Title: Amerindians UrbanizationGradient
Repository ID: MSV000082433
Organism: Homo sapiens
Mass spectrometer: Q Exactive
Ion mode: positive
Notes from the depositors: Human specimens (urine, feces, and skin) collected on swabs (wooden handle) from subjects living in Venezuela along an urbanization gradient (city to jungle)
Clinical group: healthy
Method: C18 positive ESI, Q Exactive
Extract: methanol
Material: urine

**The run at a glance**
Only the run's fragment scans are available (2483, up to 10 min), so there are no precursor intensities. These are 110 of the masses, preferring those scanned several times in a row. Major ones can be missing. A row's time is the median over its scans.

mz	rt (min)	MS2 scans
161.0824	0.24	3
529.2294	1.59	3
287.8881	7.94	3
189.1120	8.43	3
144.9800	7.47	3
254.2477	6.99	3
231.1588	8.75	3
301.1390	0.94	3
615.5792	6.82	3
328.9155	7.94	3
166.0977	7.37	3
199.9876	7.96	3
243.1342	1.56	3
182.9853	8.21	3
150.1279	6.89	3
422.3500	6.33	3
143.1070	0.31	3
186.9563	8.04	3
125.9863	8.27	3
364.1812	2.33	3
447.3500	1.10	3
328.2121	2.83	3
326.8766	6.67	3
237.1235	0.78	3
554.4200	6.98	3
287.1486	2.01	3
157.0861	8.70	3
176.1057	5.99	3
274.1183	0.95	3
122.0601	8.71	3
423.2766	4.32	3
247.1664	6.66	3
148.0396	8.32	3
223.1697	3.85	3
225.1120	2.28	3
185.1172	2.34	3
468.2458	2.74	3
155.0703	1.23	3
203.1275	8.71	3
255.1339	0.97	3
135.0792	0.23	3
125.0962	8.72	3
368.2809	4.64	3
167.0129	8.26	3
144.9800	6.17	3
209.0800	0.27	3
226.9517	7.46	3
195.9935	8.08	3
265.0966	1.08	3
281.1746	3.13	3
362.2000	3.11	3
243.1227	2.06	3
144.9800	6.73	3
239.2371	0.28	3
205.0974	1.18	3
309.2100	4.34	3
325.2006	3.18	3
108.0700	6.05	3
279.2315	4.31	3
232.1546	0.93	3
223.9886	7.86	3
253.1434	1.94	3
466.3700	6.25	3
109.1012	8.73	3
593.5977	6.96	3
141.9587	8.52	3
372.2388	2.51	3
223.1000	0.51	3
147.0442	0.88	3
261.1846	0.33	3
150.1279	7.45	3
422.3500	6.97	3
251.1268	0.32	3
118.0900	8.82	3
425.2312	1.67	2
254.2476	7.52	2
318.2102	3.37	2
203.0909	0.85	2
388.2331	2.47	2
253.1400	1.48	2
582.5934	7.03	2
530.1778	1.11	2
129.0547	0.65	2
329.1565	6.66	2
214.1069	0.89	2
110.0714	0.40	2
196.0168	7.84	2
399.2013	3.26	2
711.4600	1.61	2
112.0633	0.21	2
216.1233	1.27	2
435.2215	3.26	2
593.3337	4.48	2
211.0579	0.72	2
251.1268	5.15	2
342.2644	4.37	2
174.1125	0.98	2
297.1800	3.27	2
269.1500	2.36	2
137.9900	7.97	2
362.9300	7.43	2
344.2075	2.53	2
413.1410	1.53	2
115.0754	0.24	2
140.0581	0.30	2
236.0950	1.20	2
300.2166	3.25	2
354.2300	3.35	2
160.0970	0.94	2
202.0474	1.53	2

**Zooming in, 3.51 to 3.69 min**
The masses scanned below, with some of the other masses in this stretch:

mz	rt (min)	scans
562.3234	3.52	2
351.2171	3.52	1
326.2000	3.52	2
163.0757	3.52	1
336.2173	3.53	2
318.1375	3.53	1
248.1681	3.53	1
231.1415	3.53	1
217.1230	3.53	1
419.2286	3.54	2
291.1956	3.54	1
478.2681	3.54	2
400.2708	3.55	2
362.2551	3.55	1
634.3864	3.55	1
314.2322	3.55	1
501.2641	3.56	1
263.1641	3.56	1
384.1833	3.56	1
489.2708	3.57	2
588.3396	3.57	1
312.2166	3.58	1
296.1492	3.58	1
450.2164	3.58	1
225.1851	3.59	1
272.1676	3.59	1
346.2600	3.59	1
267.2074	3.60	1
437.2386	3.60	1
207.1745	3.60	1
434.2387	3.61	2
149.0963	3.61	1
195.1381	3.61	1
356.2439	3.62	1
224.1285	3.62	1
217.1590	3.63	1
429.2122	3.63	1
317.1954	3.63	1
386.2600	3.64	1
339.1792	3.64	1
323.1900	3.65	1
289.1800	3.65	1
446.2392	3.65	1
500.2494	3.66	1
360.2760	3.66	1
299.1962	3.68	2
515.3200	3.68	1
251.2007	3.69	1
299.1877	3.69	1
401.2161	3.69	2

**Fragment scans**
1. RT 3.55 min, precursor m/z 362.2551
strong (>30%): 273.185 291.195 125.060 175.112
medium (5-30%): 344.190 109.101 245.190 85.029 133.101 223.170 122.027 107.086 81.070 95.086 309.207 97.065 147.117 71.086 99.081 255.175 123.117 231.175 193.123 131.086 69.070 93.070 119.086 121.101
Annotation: Best ion formula, uncertain: C18H36NO6+. This scan alone may not settle the call. Estimated probability 0.72.
Assigned peaks: m/z 309.207 C18H29O4+ (loss of 2 H2O + NH3); m/z 291.195 C18H27O3+; m/z 273.185 C18H25O2+; m/z 245.190 C17H25O+; m/z 231.175 C16H23O+; m/z 193.123 C12H17O2+; m/z 175.112 C12H15O+; m/z 147.117 C11H15+; m/z 131.086 C10H11+; m/z 125.060 C7H9O2+; m/z 123.117 C9H15+; m/z 119.086 C9H11+; m/z 109.101 C8H13+; m/z 107.086 C8H11+; m/z 99.081 C6H11O+; m/z 97.065 C6H9O+; m/z 95.086 C7H11+; m/z 93.070 C7H9+; m/z 85.029 C4H5O2+; m/z 81.070 C6H9+; m/z 71.086 C5H11+; m/z 69.070 C5H9+

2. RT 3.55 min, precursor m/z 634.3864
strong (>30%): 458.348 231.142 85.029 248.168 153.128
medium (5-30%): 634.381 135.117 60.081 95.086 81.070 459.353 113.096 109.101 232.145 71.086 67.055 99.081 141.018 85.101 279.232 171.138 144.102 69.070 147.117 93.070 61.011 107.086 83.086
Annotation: Fragments with one fitting formula: 147.117 C11H15+, 135.117 C10H15+, 109.101 C8H13+, 107.086 C8H11+, 95.086 C7H11+, 93.070 C7H9+, 85.101 C6H13+, 85.029 C4H5O2+, 83.086 C6H11+, 81.070 C6H9+, 71.086 C5H11+, 69.070 C5H9+, 67.055 C5H7+, 60.081 C3H10N+. Possible markers: 85.029 (the acylcarnitine marker). Formula: undetermined. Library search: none.

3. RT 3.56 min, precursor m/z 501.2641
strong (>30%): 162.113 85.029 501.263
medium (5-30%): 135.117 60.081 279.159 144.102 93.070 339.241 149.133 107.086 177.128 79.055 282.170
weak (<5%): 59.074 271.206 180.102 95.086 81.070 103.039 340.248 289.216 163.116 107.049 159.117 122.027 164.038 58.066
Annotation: Fragments with one fitting formula: 149.133 C11H17+, 135.117 C10H15+, 107.086 C8H11+, 93.070 C7H9+, 85.029 C4H5O2+, 79.055 C6H7+, 60.081 C3H10N+. Possible markers: 85.029 (the acylcarnitine marker). Formula: undetermined. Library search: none.

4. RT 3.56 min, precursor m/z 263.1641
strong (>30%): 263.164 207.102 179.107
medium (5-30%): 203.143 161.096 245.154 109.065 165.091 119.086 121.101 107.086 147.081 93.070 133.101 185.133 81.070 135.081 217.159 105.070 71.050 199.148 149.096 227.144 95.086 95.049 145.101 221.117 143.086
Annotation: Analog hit: artemisinin | CC1CCC2C(C)C(=O)OC3OC4(C)CCC1C32OO4 | [M+H-H2O]+ | delta -1.9793 | +CH2 -O. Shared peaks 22, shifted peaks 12. That gives C16H23O3+. Treat the relationship as a lead only.
Assigned peaks: m/z 263.164 C16H23O3+ (precursor); m/z 245.154 C16H21O2+ (loss of H2O); m/z 227.144 C16H19O+ (loss of 2 H2O); m/z 217.159 C15H21O+ (loss of CH2O2); m/z 207.102 C12H15O3+ (loss of C4H8); m/z 203.143 C14H19O+ (loss of C2H4O2); m/z 199.148 C15H19+ (loss of CH2O2 + H2O); m/z 185.133 C14H17+ (loss of C2H6O3); m/z 179.107 C11H15O2+ (loss of C5H8O); m/z 161.096 C11H13O+; m/z 149.096 C10H13O+; m/z 147.081 C10H11O+; m/z 145.101 C11H13+; m/z 143.086 C11H11+; m/z 135.081 C9H11O+; m/z 119.086 C9H11+; m/z 109.065 C7H9O+; m/z 107.086 C8H11+; m/z 105.070 C8H9+; m/z 95.086 C7H11+; m/z 95.049 C6H7O+; m/z 93.070 C7H9+; m/z 81.070 C6H9+; m/z 71.050 C4H7O+

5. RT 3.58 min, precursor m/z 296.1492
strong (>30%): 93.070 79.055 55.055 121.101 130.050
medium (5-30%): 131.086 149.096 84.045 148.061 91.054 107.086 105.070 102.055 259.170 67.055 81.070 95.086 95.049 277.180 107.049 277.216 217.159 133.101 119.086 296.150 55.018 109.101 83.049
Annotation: Likely formula C15H21NO5 ([M+H]+, ion C15H22NO5+). Estimated probability 0.90. Likely class: Carboxylic acids and derivatives.
Assigned peaks: m/z 296.150 C15H22NO5+ (precursor); m/z 149.096 C10H13O+; m/z 148.061 C5H10NO4+; m/z 131.086 C10H11+; m/z 130.050 C5H8NO3+; m/z 119.086 C9H11+; m/z 109.101 C8H13+; m/z 107.086 C8H11+; m/z 107.049 C7H7O+; m/z 105.070 C8H9+; m/z 102.055 C4H8NO2+; m/z 95.086 C7H11+; m/z 95.049 C6H7O+; m/z 93.070 C7H9+; m/z 91.054 C7H7+; m/z 84.045 C4H6NO+; m/z 83.049 C5H7O+; m/z 81.070 C6H9+; m/z 79.055 C6H7+; m/z 67.055 C5H7+; m/z 55.055 C4H7+; m/z 55.018 C3H3O+

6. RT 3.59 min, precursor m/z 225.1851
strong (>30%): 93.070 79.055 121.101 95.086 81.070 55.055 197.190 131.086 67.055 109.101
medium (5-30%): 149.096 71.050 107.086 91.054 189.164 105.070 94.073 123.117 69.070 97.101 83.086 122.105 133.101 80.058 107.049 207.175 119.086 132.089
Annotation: Composition C14H25O2+; not identified further. May be an in-source fragment. Estimated probability 0.99.
Assigned peaks: m/z 207.175 C14H23O+ (loss of H2O); m/z 197.190 C13H25O+ (loss of CO); m/z 189.164 C14H21+ (loss of 2 H2O); m/z 123.117 C9H15+; m/z 119.086 C9H11+; m/z 109.101 C8H13+; m/z 107.086 C8H11+; m/z 107.049 C7H7O+; m/z 105.070 C8H9+; m/z 97.101 C7H13+; m/z 95.086 C7H11+; m/z 93.070 C7H9+; m/z 91.054 C7H7+; m/z 83.086 C6H11+; m/z 81.070 C6H9+; m/z 79.055 C6H7+; m/z 71.050 C4H7O+; m/z 69.070 C5H9+; m/z 67.055 C5H7+; m/z 55.055 C4H7+

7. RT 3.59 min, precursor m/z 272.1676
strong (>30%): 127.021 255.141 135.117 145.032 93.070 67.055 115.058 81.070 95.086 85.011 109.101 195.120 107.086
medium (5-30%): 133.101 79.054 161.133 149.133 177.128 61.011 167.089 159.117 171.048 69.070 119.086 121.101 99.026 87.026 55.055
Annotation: Composition C14H26NO2S+; not identified further. Estimated probability 0.93.
Assigned peaks: m/z 255.141 C14H23O2S+ (loss of NH3); m/z 195.120 C12H19S+ (loss of C2H7NO2); m/z 177.128 C12H17O+; m/z 171.048 C8H11O2S+; m/z 167.089 C10H15S+; m/z 161.133 C12H17+; m/z 159.117 C12H15+; m/z 149.133 C11H17+; m/z 145.032 C6H9O2S+; m/z 135.117 C10H15+; m/z 127.021 C6H7OS+; m/z 119.086 C9H11+; m/z 115.058 C6H11S+; m/z 109.101 C8H13+; m/z 107.086 C8H11+; m/z 99.026 C5H7S+; m/z 95.086 C7H11+; m/z 93.070 C7H9+; m/z 87.026 C4H7S+; m/z 85.011 C4H5S+; m/z 81.070 C6H9+; m/z 79.054 C6H7+; m/z 69.070 C5H9+; m/z 67.055 C5H7+; m/z 61.011 C2H5S+; m/z 55.055 C4H7+

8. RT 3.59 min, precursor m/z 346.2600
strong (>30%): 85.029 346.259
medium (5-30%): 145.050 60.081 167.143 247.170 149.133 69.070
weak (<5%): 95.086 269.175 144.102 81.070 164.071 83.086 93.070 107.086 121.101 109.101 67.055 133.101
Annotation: CAR 11:0;O, C18H35NO5, [M+H]+; acylcarnitine by its class-specific fragments.
Assigned peaks: m/z 346.259 C18H36NO5+ (precursor); m/z 269.175 C15H25O4+; m/z 247.170 C16H23O2+; m/z 167.143 C11H19O+; m/z 149.133 C11H17+; m/z 145.050 C6H9O4+; m/z 144.102 C7H14NO2+; m/z 95.086 C7H11+; m/z 85.029 C4H5O2+; m/z 81.070 C6H9+; m/z 69.070 C5H9+; m/z 60.081 C3H10N+

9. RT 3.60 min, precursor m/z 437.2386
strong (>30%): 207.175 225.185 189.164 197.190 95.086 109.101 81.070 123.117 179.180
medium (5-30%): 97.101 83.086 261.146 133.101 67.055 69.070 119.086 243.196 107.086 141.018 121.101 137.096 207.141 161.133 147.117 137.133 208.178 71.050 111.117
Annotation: Likely formula C20H36O10 ([M+H]+, ion C20H37O10+). Estimated probability 0.97. Likely class: Fatty Acyls.
Assigned peaks: m/z 243.196 C14H27O3+; m/z 225.185 C14H25O2+; m/z 207.175 C14H23O+; m/z 197.190 C13H25O+; m/z 189.164 C14H21+; m/z 179.180 C13H23+; m/z 161.133 C12H17+; m/z 147.117 C11H15+; m/z 141.018 C6H5O4+; m/z 137.133 C10H17+; m/z 137.096 C9H13O+; m/z 123.117 C9H15+; m/z 119.086 C9H11+; m/z 111.117 C8H15+; m/z 109.101 C8H13+; m/z 107.086 C8H11+; m/z 97.101 C7H13+; m/z 95.086 C7H11+; m/z 83.086 C6H11+; m/z 81.070 C6H9+; m/z 71.050 C4H7O+; m/z 69.070 C5H9+; m/z 67.055 C5H7+

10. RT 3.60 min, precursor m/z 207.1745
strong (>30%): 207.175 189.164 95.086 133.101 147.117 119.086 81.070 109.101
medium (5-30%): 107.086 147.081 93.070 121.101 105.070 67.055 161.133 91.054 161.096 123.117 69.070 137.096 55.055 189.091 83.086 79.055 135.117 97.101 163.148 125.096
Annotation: Composition C14H23O+; not identified further. Estimated probability 1.00.
Assigned peaks: m/z 207.175 C14H23O+ (precursor); m/z 189.164 C14H21+ (loss of H2O); m/z 163.148 C12H19+ (loss of C2H4O); m/z 161.133 C12H17+ (loss of C2H6O); m/z 147.117 C11H15+ (loss of C3H8O); m/z 137.096 C9H13O+ (loss of C5H10); m/z 135.117 C10H15+ (loss of C4H8O); m/z 125.096 C8H13O+ (loss of C6H10); m/z 123.117 C9H15+ (loss of C5H8O); m/z 119.086 C9H11+ (loss of C5H12O); m/z 109.101 C8H13+ (loss of C6H10O); m/z 107.086 C8H11+; m/z 105.070 C8H9+; m/z 97.101 C7H13+; m/z 95.086 C7H11+; m/z 93.070 C7H9+; m/z 91.054 C7H7+; m/z 83.086 C6H11+; m/z 81.070 C6H9+; m/z 79.055 C6H7+; m/z 69.070 C5H9+; m/z 67.055 C5H7+; m/z 55.055 C4H7+

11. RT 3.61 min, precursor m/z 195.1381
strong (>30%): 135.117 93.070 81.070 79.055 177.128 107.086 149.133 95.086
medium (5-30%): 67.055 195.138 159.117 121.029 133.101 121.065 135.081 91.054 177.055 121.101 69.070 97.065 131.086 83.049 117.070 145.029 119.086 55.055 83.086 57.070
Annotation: Composition C12H19O2+; not identified further. Estimated probability 1.00.
Assigned peaks: m/z 195.138 C12H19O2+ (precursor); m/z 177.128 C12H17O+ (loss of H2O); m/z 159.117 C12H15+ (loss of 2 H2O); m/z 149.133 C11H17+ (loss of CH2O2); m/z 135.117 C10H15+ (loss of C2H4O2); m/z 135.081 C9H11O+ (loss of C3H8O); m/z 131.086 C10H11+; m/z 121.065 C8H9O+ (loss of C4H10O); m/z 119.086 C9H11+ (loss of C3H8O2); m/z 117.070 C9H9+; m/z 107.086 C8H11+ (loss of C4H8O2); m/z 97.065 C6H9O+ (loss of C6H10O); m/z 95.086 C7H11+; m/z 93.070 C7H9+; m/z 91.054 C7H7+; m/z 83.086 C6H11+; m/z 83.049 C5H7O+; m/z 81.070 C6H9+; m/z 79.055 C6H7+; m/z 69.070 C5H9+; m/z 67.055 C5H7+; m/z 57.070 C4H9+; m/z 55.055 C4H7+

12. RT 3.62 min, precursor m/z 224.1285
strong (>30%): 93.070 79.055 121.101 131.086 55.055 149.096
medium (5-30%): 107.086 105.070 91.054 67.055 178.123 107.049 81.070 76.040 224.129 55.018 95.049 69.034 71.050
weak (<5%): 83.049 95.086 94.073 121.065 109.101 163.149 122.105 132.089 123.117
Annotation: Composition C12H18NO3+; not identified further. Estimated probability 1.00. Likely class: Carboxylic acids and derivatives.
Assigned peaks: m/z 224.129 C12H18NO3+ (precursor); m/z 178.123 C11H16NO+ (loss of CH2O2); m/z 149.096 C10H13O+ (loss of C2H5NO2); m/z 131.086 C10H11+ (loss of C2H7NO3); m/z 107.086 C8H11+; m/z 107.049 C7H7O+; m/z 105.070 C8H9+; m/z 95.086 C7H11+; m/z 95.049 C6H7O+; m/z 93.070 C7H9+; m/z 91.054 C7H7+; m/z 83.049 C5H7O+; m/z 81.070 C6H9+; m/z 79.055 C6H7+; m/z 76.040 C2H6NO2+; m/z 71.050 C4H7O+; m/z 69.034 C4H5O+; m/z 67.055 C5H7+; m/z 55.055 C4H7+; m/z 55.018 C3H3O+

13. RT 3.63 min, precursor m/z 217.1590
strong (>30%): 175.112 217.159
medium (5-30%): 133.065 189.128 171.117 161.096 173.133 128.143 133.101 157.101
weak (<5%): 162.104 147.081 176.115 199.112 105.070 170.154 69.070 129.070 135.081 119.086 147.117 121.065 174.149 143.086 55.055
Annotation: Composition C15H21O+; not identified further. Estimated probability 1.00.
Assigned peaks: m/z 217.159 C15H21O+ (precursor); m/z 189.128 C13H17O+ (loss of C2H4); m/z 175.112 C12H15O+ (loss of C3H6); m/z 173.133 C13H17+ (loss of C2H4O); m/z 171.117 C13H15+ (loss of C2H6O); m/z 161.096 C11H13O+ (loss of C4H8); m/z 157.101 C12H13+ (loss of C3H8O); m/z 147.081 C10H11O+ (loss of C5H10); m/z 133.065 C9H9O+ (loss of C6H12)

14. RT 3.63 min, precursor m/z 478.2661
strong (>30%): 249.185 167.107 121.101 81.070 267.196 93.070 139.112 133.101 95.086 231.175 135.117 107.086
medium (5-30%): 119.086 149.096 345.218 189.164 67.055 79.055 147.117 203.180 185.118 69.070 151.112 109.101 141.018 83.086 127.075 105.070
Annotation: Likely formula C22H36O10 ([M+NH4]+, ion C22H40NO10+). This scan alone may not settle the call. Estimated probability 0.84.
Assigned peaks: m/z 267.196 C16H27O3+; m/z 249.185 C16H25O2+; m/z 231.175 C16H23O+; m/z 203.180 C15H23+; m/z 189.164 C14H21+; m/z 185.118 C10H17O3+; m/z 167.107 C10H15O2+; m/z 151.112 C10H15O+; m/z 149.096 C10H13O+; m/z 147.117 C11H15+; m/z 141.018 C6H5O4+; m/z 139.112 C9H15O+; m/z 135.117 C10H15+; m/z 127.075 C7H11O2+; m/z 119.086 C9H11+; m/z 109.101 C8H13+; m/z 107.086 C8H11+; m/z 105.070 C8H9+; m/z 95.086 C7H11+; m/z 93.070 C7H9+; m/z 83.086 C6H11+; m/z 81.070 C6H9+; m/z 79.055 C6H7+; m/z 69.070 C5H9+; m/z 67.055 C5H7+

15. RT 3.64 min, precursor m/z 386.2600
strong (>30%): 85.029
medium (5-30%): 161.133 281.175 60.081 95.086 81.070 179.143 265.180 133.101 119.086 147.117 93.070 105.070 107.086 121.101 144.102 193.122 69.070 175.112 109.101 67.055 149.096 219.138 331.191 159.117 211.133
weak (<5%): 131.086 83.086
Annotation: Fragments with one fitting formula: 161.133 C12H17+, 159.117 C12H15+, 147.117 C11H15+, 119.086 C9H11+, 109.101 C8H13+, 107.086 C8H11+, 105.070 C8H9+, 95.086 C7H11+, 93.070 C7H9+, 85.029 C4H5O2+, 81.070 C6H9+, 69.070 C5H9+, 67.055 C5H7+, 60.081 C3H10N+. Possible markers: 85.029 (the acylcarnitine marker). Formula: undetermined. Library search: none.

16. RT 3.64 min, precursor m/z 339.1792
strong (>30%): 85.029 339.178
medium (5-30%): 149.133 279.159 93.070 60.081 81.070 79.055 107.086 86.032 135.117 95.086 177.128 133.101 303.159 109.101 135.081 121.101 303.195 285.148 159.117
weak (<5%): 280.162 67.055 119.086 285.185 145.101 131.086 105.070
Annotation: Best ion formula, uncertain: C16H28NaO6+. Estimated probability 0.63.
Assigned peaks: m/z 339.178 C16H28NaO6+ (precursor); m/z 177.128 C12H17O+; m/z 159.117 C12H15+; m/z 149.133 C11H17+; m/z 145.101 C11H13+; m/z 135.117 C10H15+; m/z 135.081 C9H11O+; m/z 131.086 C10H11+; m/z 119.086 C9H11+; m/z 109.101 C8H13+; m/z 107.086 C8H11+; m/z 105.070 C8H9+; m/z 95.086 C7H11+; m/z 93.070 C7H9+; m/z 85.029 C4H5O2+; m/z 81.070 C6H9+; m/z 79.055 C6H7+; m/z 67.055 C5H7+

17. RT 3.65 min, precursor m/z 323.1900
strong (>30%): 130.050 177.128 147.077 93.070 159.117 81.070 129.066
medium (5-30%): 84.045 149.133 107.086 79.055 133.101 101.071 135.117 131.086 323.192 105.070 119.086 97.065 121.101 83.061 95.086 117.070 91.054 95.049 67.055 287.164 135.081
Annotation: Fragments with one fitting formula: 159.117 C12H15+, 149.133 C11H17+, 135.117 C10H15+, 131.086 C10H11+, 119.086 C9H11+, 117.070 C9H9+, 107.086 C8H11+, 105.070 C8H9+, 101.071 C4H9N2O+, 95.086 C7H11+, 93.070 C7H9+, 91.054 C7H7+, 84.045 C4H6NO+, 83.061 C4H7N2+, 81.070 C6H9+, 79.055 C6H7+, 67.055 C5H7+. Possible markers: 84.045 (glutamate or glutamine fragment). Formula: undetermined. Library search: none.

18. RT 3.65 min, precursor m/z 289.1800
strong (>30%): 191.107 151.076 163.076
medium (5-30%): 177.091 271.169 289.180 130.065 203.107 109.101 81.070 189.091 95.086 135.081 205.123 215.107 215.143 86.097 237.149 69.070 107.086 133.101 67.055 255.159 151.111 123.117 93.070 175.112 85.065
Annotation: Composition C18H25O3+; not identified further. Estimated probability 0.99.
Assigned peaks: m/z 289.180 C18H25O3+ (precursor); m/z 271.169 C18H23O2+ (loss of H2O); m/z 237.149 C14H21O3+ (loss of C4H4); m/z 215.143 C15H19O+ (loss of C3H6O2); m/z 215.107 C14H15O2+ (loss of C4H10O); m/z 205.123 C13H17O2+ (loss of C5H8O); m/z 203.107 C13H15O2+ (loss of C5H10O); m/z 191.107 C12H15O2+ (loss of C6H10O); m/z 189.091 C12H13O2+; m/z 177.091 C11H13O2+; m/z 175.112 C12H15O+; m/z 163.076 C10H11O2+; m/z 151.111 C10H15O+; m/z 151.076 C9H11O2+; m/z 135.081 C9H11O+; m/z 123.117 C9H15+; m/z 109.101 C8H13+; m/z 107.086 C8H11+; m/z 95.086 C7H11+; m/z 93.070 C7H9+; m/z 85.065 C5H9O+; m/z 81.070 C6H9+; m/z 69.070 C5H9+; m/z 67.055 C5H7+

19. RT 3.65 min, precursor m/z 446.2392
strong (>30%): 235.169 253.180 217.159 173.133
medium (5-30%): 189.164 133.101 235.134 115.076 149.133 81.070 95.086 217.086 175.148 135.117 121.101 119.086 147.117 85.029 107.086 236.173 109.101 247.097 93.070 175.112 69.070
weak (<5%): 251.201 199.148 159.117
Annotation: Best ion formula, uncertain: C21H36NO9+. Estimated probability 0.59.
Assigned peaks: m/z 253.180 C15H25O3+; m/z 251.201 C16H27O2+; m/z 235.169 C15H23O2+; m/z 235.134 C14H19O3+; m/z 217.159 C15H21O+; m/z 217.086 C13H13O3+; m/z 199.148 C15H19+; m/z 189.164 C14H21+; m/z 175.148 C13H19+; m/z 175.112 C12H15O+; m/z 173.133 C13H17+; m/z 159.117 C12H15+; m/z 149.133 C11H17+; m/z 147.117 C11H15+; m/z 135.117 C10H15+; m/z 119.086 C9H11+; m/z 115.076 C6H11O2+; m/z 109.101 C8H13+; m/z 107.086 C8H11+; m/z 95.086 C7H11+; m/z 93.070 C7H9+; m/z 85.029 C4H5O2+; m/z 81.070 C6H9+; m/z 69.070 C5H9+

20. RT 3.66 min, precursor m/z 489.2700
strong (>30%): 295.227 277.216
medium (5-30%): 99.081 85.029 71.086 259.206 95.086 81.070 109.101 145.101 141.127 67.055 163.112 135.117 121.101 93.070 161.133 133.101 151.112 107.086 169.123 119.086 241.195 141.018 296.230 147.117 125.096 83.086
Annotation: Best ion formula, uncertain: C24H41O10+. This ion alone may not settle the call. Estimated probability 0.74.
Assigned peaks: m/z 295.227 C18H31O3+; m/z 277.216 C18H29O2+; m/z 259.206 C18H27O+; m/z 241.195 C18H25+; m/z 169.123 C10H17O2+; m/z 163.112 C11H15O+; m/z 161.133 C12H17+; m/z 151.112 C10H15O+; m/z 147.117 C11H15+; m/z 145.101 C11H13+; m/z 141.127 C9H17O+; m/z 141.018 C6H5O4+; m/z 135.117 C10H15+; m/z 125.096 C8H13O+; m/z 119.086 C9H11+; m/z 109.101 C8H13+; m/z 107.086 C8H11+; m/z 99.081 C6H11O+; m/z 95.086 C7H11+; m/z 93.070 C7H9+; m/z 85.029 C4H5O2+; m/z 83.086 C6H11+; m/z 81.070 C6H9+; m/z 71.086 C5H11+; m/z 67.055 C5H7+

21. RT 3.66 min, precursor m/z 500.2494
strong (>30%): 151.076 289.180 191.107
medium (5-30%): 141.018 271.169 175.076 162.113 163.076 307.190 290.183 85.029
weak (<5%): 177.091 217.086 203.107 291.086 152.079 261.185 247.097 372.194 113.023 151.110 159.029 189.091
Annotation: Likely formula C24H34O10 ([M+NH4]+, ion C24H38NO10+). Estimated probability 0.99.
Assigned peaks: m/z 307.190 C18H27O4+; m/z 289.180 C18H25O3+; m/z 271.169 C18H23O2+; m/z 217.086 C13H13O3+; m/z 203.107 C13H15O2+; m/z 191.107 C12H15O2+; m/z 177.091 C11H13O2+; m/z 175.076 C11H11O2+; m/z 163.076 C10H11O2+; m/z 162.113 C7H16NO3+; m/z 151.076 C9H11O2+; m/z 141.018 C6H5O4+; m/z 85.029 C4H5O2+

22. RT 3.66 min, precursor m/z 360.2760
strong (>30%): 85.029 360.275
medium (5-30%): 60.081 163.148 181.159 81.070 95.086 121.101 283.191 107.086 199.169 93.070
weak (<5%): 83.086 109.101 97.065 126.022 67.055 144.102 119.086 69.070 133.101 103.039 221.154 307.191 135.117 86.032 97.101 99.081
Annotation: CAR 12:0;O, C19H37NO5, [M+H]+; acylcarnitine by its class-specific fragments.
Assigned peaks: m/z 360.275 C19H38NO5+ (precursor); m/z 283.191 C16H27O4+; m/z 199.169 C12H23O2+; m/z 181.159 C12H21O+; m/z 163.148 C12H19+; m/z 109.101 C8H13+; m/z 107.086 C8H11+; m/z 97.065 C6H9O+; m/z 95.086 C7H11+; m/z 93.070 C7H9+; m/z 85.029 C4H5O2+; m/z 83.086 C6H11+; m/z 81.070 C6H9+; m/z 60.081 C3H10N+

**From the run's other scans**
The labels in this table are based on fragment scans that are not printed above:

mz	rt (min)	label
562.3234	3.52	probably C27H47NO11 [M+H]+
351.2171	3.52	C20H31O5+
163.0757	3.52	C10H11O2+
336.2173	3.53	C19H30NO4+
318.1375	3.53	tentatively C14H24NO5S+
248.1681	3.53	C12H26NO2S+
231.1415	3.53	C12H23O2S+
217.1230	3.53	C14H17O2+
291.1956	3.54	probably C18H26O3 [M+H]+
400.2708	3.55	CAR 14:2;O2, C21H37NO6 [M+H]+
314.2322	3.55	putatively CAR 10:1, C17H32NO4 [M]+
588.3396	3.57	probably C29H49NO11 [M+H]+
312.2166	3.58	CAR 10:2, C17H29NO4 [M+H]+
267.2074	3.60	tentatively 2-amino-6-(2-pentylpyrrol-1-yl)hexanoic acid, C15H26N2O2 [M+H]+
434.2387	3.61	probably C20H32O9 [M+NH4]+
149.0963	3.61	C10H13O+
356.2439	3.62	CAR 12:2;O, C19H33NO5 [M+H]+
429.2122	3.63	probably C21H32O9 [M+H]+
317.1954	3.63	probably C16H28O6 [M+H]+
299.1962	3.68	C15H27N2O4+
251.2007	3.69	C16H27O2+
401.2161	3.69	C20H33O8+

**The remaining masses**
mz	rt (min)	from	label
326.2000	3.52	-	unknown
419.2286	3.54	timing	probably [M+H-H2O]+ of the molecule that gives 437.2386 (C20H36O10)
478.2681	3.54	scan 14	probably C22H36O10 [M+NH4]+
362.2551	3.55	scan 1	tentatively C18H36NO6+
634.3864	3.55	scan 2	unknown
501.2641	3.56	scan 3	unknown
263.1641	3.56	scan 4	C16H23O3+
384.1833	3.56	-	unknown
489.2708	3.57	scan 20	tentatively C24H41O10+
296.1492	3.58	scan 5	probably C15H21NO5 [M+H]+
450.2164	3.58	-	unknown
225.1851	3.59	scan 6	C14H25O2+
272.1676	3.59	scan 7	C14H26NO2S+
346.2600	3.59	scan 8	CAR 11:0;O, C18H35NO5 [M+H]+
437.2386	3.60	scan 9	probably C20H36O10 [M+H]+
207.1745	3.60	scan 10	C14H23O+
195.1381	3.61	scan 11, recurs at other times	C12H19O2+ (perhaps background, or a peak's tail)
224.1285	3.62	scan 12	C12H18NO3+
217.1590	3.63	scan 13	C15H21O+
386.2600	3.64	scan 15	unknown
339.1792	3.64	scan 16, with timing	probably [M+Na]+ of the molecule that gives 317.1954 (C16H28O6)
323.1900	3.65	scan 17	unknown
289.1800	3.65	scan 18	C18H25O3+
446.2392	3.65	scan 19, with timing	probably [M+NH4]+ of the molecule that gives 429.2122 (C21H32O9)
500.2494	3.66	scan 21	probably C24H34O10 [M+NH4]+
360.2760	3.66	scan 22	CAR 12:0;O, C19H37NO5 [M+H]+
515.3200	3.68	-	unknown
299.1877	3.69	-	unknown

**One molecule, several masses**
- At 3.60 min, 2 masses probably come from one molecule, C20H36O10: 437.2386 [M+H]+ and 419.2286 [M+H-H2O]+.
- At 3.63 min, 2 masses probably come from one molecule, C21H32O9: 429.2122 [M+H]+ and 446.2392 [M+NH4]+.
- At 3.63 min, 2 masses probably come from one molecule, C16H28O6: 317.1954 [M+H]+ and 339.1792 [M+Na]+.